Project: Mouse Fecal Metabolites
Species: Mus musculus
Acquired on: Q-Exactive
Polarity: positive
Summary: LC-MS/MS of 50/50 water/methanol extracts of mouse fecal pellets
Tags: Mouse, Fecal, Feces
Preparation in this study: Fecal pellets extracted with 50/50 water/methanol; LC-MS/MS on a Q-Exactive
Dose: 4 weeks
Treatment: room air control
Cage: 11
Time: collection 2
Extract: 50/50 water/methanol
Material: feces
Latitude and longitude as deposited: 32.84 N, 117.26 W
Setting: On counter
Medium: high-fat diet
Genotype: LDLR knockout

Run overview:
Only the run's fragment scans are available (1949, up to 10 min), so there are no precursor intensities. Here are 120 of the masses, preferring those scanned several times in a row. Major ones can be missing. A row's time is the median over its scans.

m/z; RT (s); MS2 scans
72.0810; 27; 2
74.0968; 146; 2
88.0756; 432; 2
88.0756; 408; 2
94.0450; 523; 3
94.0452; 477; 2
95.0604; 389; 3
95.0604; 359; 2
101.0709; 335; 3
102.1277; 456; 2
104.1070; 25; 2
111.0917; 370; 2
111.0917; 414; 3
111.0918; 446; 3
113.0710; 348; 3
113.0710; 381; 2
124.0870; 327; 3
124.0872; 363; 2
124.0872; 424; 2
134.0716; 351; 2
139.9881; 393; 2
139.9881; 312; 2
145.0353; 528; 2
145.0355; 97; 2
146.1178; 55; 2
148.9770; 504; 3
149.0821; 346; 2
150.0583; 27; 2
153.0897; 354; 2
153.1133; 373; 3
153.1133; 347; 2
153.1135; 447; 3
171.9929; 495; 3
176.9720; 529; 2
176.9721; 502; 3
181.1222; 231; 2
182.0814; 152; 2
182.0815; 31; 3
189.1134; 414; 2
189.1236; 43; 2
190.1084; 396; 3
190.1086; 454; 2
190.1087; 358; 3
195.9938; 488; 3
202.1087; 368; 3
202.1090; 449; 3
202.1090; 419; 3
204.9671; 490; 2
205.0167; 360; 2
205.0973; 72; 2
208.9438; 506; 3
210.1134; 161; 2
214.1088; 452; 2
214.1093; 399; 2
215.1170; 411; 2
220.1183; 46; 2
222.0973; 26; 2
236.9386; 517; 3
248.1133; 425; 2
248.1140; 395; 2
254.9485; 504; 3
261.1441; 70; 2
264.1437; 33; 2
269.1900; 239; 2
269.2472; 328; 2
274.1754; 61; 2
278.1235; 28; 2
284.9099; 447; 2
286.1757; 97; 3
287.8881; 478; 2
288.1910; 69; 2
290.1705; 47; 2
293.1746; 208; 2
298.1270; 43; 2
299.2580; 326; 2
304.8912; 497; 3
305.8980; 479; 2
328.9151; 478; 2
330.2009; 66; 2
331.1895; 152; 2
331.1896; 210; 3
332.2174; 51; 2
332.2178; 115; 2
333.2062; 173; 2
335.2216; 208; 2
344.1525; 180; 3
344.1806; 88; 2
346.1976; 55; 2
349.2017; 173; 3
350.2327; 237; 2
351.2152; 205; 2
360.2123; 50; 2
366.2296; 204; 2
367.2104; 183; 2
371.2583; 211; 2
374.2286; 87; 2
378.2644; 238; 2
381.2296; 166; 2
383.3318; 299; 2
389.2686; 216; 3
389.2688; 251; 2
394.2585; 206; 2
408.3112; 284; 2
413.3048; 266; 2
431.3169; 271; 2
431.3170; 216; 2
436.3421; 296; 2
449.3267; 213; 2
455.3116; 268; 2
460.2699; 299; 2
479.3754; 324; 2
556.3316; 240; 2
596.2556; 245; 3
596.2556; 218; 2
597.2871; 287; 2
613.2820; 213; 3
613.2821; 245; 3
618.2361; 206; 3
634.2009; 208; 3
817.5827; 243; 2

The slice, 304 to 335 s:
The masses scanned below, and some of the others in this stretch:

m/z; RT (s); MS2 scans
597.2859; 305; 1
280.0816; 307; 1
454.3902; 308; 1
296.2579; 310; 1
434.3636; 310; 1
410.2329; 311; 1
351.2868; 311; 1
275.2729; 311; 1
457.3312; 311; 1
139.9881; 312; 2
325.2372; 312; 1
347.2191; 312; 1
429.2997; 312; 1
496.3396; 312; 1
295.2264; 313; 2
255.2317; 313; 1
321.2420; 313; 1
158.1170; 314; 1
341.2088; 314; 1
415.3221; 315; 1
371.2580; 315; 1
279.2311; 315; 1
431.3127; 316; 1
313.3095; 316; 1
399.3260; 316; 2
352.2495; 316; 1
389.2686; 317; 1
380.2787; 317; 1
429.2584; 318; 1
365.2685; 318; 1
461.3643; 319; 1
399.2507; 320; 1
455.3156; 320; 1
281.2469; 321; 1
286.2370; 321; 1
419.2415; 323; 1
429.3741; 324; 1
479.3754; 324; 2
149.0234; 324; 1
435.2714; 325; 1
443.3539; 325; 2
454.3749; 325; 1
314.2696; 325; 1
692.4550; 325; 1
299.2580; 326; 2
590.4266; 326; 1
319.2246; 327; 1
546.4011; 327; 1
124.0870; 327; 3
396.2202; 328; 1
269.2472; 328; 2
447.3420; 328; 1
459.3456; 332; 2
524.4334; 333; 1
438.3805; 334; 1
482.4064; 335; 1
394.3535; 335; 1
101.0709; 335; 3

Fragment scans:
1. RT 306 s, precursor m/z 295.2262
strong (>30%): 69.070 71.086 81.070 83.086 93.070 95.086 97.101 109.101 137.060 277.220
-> Ion formula C18H31O3+; adduct and structure open. Confidence 0.98.
Assigned peaks: m/z 69.070 C5H9+; m/z 71.086 C5H11+; m/z 81.070 C6H9+; m/z 83.086 C6H11+; m/z 93.070 C7H9+; m/z 95.086 C7H11+; m/z 97.101 C7H13+ (C11H18O3 lost); m/z 109.101 C8H13+ (C10H18O3 lost); m/z 137.060 C8H9O2+ (C10H22O lost)

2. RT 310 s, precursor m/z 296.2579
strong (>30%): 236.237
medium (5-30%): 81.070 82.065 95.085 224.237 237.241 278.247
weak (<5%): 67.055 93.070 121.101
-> Likely the lipid Cer 18:1;O2 (C18H35NO3, [M+H-H2O]+). Confidence 0.85.
Assigned peaks: m/z 67.055 C5H7+; m/z 81.070 C6H9+; m/z 82.065 C5H8N+; m/z 93.070 C7H9+; m/z 95.085 C7H11+; m/z 121.101 C9H13+ (C9H21NO2 lost); m/z 224.237 C15H30N+ (C3H4O2 lost); m/z 236.237 C16H30N+ (C2H4O2 lost); m/z 278.247 C18H32NO+ (H2O lost)

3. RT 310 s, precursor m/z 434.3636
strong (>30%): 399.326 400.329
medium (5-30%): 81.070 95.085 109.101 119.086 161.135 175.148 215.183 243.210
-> Ion formula C27H48NO3+; adduct and structure open. Confidence 1.00.
Assigned peaks: m/z 81.070 C6H9+; m/z 95.085 C7H11+; m/z 109.101 C8H13+; m/z 119.086 C9H11+; m/z 175.148 C13H19+; m/z 243.210 C18H27+ (C9H21NO3 lost); m/z 399.326 C27H43O2+ (H2O + NH3 lost)

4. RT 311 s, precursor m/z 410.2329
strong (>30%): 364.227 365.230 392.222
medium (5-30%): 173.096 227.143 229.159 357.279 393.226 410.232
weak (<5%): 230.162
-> C25H32NO4+; most likely C25H31NO4 as [M+H]+. No structure assigned. Confidence 0.87.
Assigned peaks: m/z 173.096 C12H13O+; m/z 227.143 C16H19O+ (C9H13NO3 lost); m/z 229.159 C16H21O+ (C9H11NO3 lost); m/z 364.227 C24H30NO2+ (CH2O2 lost); m/z 392.222 C25H30NO3+ (H2O lost); m/z 410.232 precursor

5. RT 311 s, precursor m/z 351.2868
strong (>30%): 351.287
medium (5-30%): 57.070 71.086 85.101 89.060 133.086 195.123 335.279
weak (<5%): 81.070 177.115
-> C20H40NaO3+; most likely C20H40O3 as [M+Na]+. No structure assigned. Confidence 0.87.
Assigned peaks: m/z 57.070 C4H9+; m/z 71.086 C5H11+; m/z 81.070 C6H9+; m/z 85.101 C6H13+; m/z 351.287 precursor

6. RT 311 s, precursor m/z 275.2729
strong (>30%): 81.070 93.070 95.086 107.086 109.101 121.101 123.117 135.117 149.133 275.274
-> Ion formula C20H35+; adduct and structure open. Confidence 1.00.
Assigned peaks: m/z 81.070 C6H9+ (C14H26 lost); m/z 93.070 C7H9+ (C13H26 lost); m/z 95.086 C7H11+ (C13H24 lost); m/z 107.086 C8H11+ (C12H24 lost); m/z 109.101 C8H13+ (C12H22 lost); m/z 121.101 C9H13+ (C11H22 lost); m/z 123.117 C9H15+ (C11H20 lost); m/z 135.117 C10H15+ (C10H20 lost); m/z 149.133 C11H17+ (C9H18 lost); m/z 275.274 precursor

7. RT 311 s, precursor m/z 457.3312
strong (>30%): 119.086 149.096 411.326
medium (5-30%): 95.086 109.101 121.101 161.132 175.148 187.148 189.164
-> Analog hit: Betulonic acid | C=C(C)C1CCC2(C(=O)O)CCC3(C)C(CCC4C5(C)CCC(=O)C(C)(C)C5CCC43C)C12 | [M+H]+ | delta +1.9793 | +O -CH2. Ion C29H45O4+, neutral C29H44O4. The scaffold is a hypothesis.
Assigned peaks: m/z 95.086 C7H11+; m/z 109.101 C8H13+; m/z 119.086 C9H11+; m/z 121.101 C9H13+; m/z 149.096 C10H13O+; m/z 161.132 C12H17+; m/z 175.148 C13H19+; m/z 187.148 C14H19+; m/z 189.164 C14H21+; m/z 411.326 C28H43O2+ (CH2O2 lost)

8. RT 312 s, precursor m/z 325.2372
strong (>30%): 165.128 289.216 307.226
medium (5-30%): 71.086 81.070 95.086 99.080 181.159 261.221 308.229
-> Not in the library, but it fragments like FA 18:2;O offset by +27.9949 = +CO. That gives C19H32O4 ([M+H]+). The formula is firmer than the structure.
Assigned peaks: m/z 71.086 C5H11+; m/z 81.070 C6H9+; m/z 95.086 C7H11+; m/z 99.080 C6H11O+; m/z 165.128 C11H17O+ (C8H16O3 lost); m/z 181.159 C12H21O+ (C7H12O3 lost); m/z 261.221 C18H29O+ (CH2O2 + H2O lost); m/z 289.216 C19H29O2+ (2 H2O lost); m/z 307.226 C19H31O3+ (H2O lost)

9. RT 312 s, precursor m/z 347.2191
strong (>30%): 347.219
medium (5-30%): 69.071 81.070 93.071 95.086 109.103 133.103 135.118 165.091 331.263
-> Comes out with scan 8, and together they fit one molecule, C19H32O4, as [M+H]+ there and [M+Na]+ here. So this ion is probably C19H32NaO4+.
Assigned peaks: m/z 69.071 C5H9+; m/z 81.070 C6H9+; m/z 93.071 C7H9+; m/z 95.086 C7H11+; m/z 165.091 C10H13O2+ (C9H19NaO2 lost); m/z 347.219 precursor

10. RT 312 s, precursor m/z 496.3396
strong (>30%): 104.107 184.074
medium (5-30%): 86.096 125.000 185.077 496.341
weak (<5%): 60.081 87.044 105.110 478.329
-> Lipid: LPC 16:0 (C24H50NO7P, [M+H]+).
Assigned peaks: m/z 60.081 C3H10N+; m/z 86.096 C5H12N+; m/z 104.107 C5H14NO+; m/z 125.000 C2H6O4P+; m/z 184.074 C5H15NO4P+; m/z 478.329 C24H49NO6P+ (H2O lost); m/z 496.341 precursor

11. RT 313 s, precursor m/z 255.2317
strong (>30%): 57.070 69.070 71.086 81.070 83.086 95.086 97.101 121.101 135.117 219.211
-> Ion formula C16H31O2+; adduct and structure open. Confidence 1.00. Class: Fatty Acyls.
Assigned peaks: m/z 57.070 C4H9+ (C12H22O2 lost); m/z 69.070 C5H9+ (C11H22O2 lost); m/z 71.086 C5H11+ (C11H20O2 lost); m/z 81.070 C6H9+ (C10H22O2 lost); m/z 83.086 C6H11+ (C10H20O2 lost); m/z 95.086 C7H11+ (C9H20O2 lost); m/z 97.101 C7H13+ (C9H18O2 lost); m/z 121.101 C9H13+; m/z 135.117 C10H15+; m/z 219.211 C16H27+ (2 H2O lost)

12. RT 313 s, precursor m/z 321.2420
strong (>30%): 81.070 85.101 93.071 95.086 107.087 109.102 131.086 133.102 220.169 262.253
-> Ion formula C20H33O3+; adduct and structure open. Confidence 1.00.
Assigned peaks: m/z 81.070 C6H9+; m/z 85.101 C6H13+; m/z 93.071 C7H9+; m/z 95.086 C7H11+; m/z 131.086 C10H11+ (C10H22O3 lost); m/z 133.102 C10H13+ (C10H20O3 lost)

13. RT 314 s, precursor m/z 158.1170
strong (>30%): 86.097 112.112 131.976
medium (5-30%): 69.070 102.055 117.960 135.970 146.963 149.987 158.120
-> C8H16NO2+; most likely C8H15NO2 as [M+H]+. No structure assigned. Confidence 0.87.
Assigned peaks: m/z 69.070 C5H9+ (C3H7NO2 lost); m/z 86.097 C5H12N+ (C3H4O2 lost); m/z 102.055 C4H8NO2+ (C4H8 lost); m/z 112.112 C7H14N+ (CH2O2 lost)

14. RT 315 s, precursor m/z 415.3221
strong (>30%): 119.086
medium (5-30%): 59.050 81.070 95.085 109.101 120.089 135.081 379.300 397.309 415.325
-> Ion formula C27H43O3+; adduct and structure open. Confidence 1.00.
Assigned peaks: m/z 59.050 C3H7O+; m/z 81.070 C6H9+; m/z 95.085 C7H11+; m/z 109.101 C8H13+; m/z 119.086 C9H11+; m/z 135.081 C9H11O+; m/z 379.300 C27H39O+ (2 H2O lost); m/z 397.309 C27H41O2+ (H2O lost); m/z 415.325 precursor

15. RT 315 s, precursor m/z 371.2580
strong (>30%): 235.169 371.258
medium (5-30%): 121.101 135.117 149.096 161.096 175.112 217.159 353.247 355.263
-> Ion formula C24H35O3+; adduct and structure open. Confidence 1.00.
Assigned peaks: m/z 121.101 C9H13+; m/z 135.117 C10H15+; m/z 149.096 C10H13O+; m/z 161.096 C11H13O+; m/z 175.112 C12H15O+ (C12H20O2 lost); m/z 217.159 C15H21O+ (C9H14O2 lost); m/z 235.169 C15H23O2+ (C9H12O lost); m/z 353.247 C24H33O2+ (H2O lost); m/z 371.258 precursor

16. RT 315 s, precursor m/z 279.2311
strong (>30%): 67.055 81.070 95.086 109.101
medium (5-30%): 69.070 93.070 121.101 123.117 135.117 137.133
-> Ion formula C18H31O2+; adduct and structure open. Confidence 1.00. Class: Fatty Acyls.
Assigned peaks: m/z 67.055 C5H7+; m/z 69.070 C5H9+; m/z 81.070 C6H9+ (C12H22O2 lost); m/z 93.070 C7H9+ (C11H22O2 lost); m/z 95.086 C7H11+ (C11H20O2 lost); m/z 109.101 C8H13+ (C10H18O2 lost); m/z 121.101 C9H13+ (C9H18O2 lost); m/z 123.117 C9H15+ (C9H16O2 lost); m/z 135.117 C10H15+ (C8H16O2 lost); m/z 137.133 C10H17+ (C8H14O2 lost)

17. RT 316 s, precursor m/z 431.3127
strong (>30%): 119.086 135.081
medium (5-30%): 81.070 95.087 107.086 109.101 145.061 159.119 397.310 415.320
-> C22H43N2O6+; most likely C22H42N2O6 as [M+H]+. No structure assigned. Confidence 0.95.
Assigned peaks: m/z 81.070 C6H9+; m/z 95.087 C7H11+; m/z 107.086 C8H11+; m/z 109.101 C8H13+; m/z 119.086 C9H11+; m/z 135.081 C9H11O+; m/z 145.061 C5H9N2O3+
Possible structures for C22H42N2O6 [M+H]+ (probability): N-3-hydroxy-13-methyl-hexadecanoyl glycyl-serine, CC(C)CCCCCCCCCCCC(O)CC(=O)NCC(=O)NC(CO)C(=O)O 0.17; CCCCCCCCCCCCCCC(O)CC(=O)NCC(=O)NC(CO)C(=O)O (in silico) 0.03; not listed 0.80

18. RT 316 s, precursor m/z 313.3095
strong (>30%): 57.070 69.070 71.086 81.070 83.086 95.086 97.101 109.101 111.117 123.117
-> C20H41O2+; most likely C20H40O2 as [M+H]+. No structure assigned. Confidence 0.82.
Assigned peaks: m/z 57.070 C4H9+; m/z 69.070 C5H9+; m/z 71.086 C5H11+; m/z 81.070 C6H9+; m/z 83.086 C6H11+; m/z 95.086 C7H11+; m/z 97.101 C7H13+; m/z 109.101 C8H13+; m/z 111.117 C8H15+; m/z 123.117 C9H15+

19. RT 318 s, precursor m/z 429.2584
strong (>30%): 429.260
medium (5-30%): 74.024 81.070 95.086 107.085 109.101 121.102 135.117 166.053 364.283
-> Small ions: 135.117 C10H15+, 121.102 C9H13+, 109.101 C8H13+, 107.085 C8H11+, 95.086 C7H11+, 81.070 C6H9+, 74.024 C2H4NO2+.

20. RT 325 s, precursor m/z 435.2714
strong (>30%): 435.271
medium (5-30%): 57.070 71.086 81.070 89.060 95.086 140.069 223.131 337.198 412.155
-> Best ion formula, uncertain: C23H40NaO6+. Confidence 0.55.
Assigned peaks: m/z 57.070 C4H9+; m/z 71.086 C5H11+; m/z 81.070 C6H9+; m/z 95.086 C7H11+; m/z 223.131 C11H20NaO3+; m/z 337.198 C17H30NaO5+ (C6H10O lost); m/z 435.271 precursor

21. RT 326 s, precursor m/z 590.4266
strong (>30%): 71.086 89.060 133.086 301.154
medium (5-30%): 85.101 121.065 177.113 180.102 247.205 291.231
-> Ion formula C31H60NO9+; adduct and structure open. Confidence 1.00. Class: Phenol ethers.
Assigned peaks: m/z 71.086 C5H11+; m/z 85.101 C6H13+; m/z 121.065 C8H9O+; m/z 180.102 C10H14NO2+; m/z 247.205 C17H27O+; m/z 291.231 C19H31O2+; m/z 301.154 C14H23NO6+•

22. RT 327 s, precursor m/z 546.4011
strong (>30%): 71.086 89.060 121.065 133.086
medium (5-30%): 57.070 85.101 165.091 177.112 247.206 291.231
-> Ion formula C29H56NO8+; adduct and structure open. Confidence 1.00.
Assigned peaks: m/z 57.070 C4H9+; m/z 71.086 C5H11+; m/z 85.101 C6H13+; m/z 121.065 C8H9O+; m/z 165.091 C10H13O2+; m/z 247.206 C17H27O+; m/z 291.231 C19H31O2+

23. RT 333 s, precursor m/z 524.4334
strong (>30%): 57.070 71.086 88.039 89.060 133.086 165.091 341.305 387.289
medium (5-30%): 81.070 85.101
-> Small ions: 89.060 C4H9O2+, 88.039 C3H6NO2+, 85.101 C6H13+, 81.070 C6H9+, 71.086 C5H11+, 57.070 C4H9+.

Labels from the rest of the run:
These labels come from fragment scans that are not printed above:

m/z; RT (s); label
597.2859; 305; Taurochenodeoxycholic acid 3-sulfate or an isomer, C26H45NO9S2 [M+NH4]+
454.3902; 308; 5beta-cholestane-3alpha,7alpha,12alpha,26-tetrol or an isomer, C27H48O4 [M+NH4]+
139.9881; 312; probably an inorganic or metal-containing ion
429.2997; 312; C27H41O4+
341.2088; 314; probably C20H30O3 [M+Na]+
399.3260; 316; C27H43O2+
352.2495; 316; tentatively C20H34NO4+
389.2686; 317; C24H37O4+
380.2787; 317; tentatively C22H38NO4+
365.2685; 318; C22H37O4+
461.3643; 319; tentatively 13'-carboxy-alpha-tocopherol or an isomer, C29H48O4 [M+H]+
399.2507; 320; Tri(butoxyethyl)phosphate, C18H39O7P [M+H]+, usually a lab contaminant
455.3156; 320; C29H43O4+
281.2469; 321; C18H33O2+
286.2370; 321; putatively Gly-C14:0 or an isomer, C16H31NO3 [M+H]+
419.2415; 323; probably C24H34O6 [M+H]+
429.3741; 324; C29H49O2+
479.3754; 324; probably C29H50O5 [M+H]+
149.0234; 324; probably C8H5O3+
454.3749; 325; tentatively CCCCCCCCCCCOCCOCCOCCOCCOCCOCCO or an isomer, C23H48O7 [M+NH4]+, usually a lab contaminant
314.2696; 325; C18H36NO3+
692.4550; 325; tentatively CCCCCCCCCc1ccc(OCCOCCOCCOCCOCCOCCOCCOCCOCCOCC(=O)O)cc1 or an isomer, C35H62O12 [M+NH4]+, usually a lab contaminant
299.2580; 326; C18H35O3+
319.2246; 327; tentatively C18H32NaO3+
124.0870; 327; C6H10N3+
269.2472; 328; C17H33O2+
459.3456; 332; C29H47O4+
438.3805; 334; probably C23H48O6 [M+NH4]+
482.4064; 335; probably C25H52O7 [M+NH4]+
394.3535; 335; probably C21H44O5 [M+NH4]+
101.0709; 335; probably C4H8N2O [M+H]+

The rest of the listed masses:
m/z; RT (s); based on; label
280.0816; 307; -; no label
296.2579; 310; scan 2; likely Cer 18:1;O2, C18H35NO3 [M+H-H2O]+
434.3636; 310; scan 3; C27H48NO3+
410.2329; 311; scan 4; probably C25H31NO4 [M+H]+
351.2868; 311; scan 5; probably C20H40O3 [M+Na]+
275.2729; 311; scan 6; C20H35+
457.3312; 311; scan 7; probably C29H44O4 [M+H]+
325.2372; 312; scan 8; probably C19H32O4 [M+H]+
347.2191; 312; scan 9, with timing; probably [M+Na]+ of the molecule that gives 325.2372 (C19H32O4)
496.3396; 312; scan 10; LPC 16:0, C24H50NO7P [M+H]+
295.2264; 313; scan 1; C18H31O3+
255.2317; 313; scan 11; C16H31O2+
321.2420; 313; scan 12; C20H33O3+
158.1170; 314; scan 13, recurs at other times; probably C8H15NO2 [M+H]+ (perhaps background, or a peak's tail)
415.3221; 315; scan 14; C27H43O3+
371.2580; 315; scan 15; C24H35O3+
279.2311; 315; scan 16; C18H31O2+
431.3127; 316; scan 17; probably C22H42N2O6 [M+H]+
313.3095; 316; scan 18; probably C20H40O2 [M+H]+
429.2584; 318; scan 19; no label
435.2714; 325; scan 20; tentatively C23H40NaO6+
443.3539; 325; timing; probably [M+H-2H2O]+ of the molecule that gives 479.3754 (C29H50O5)
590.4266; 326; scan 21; C31H60NO9+
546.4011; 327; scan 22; C29H56NO8+
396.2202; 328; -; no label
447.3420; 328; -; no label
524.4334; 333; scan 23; no label

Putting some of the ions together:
- At 312 s, 2 masses probably come from one molecule, C19H32O4: 325.2372 [M+H]+ and 347.2191 [M+Na]+.
- At 324 s, 2 masses probably come from one molecule, C29H50O5: 479.3754 [M+H]+ and 443.3539 [M+H-2H2O]+.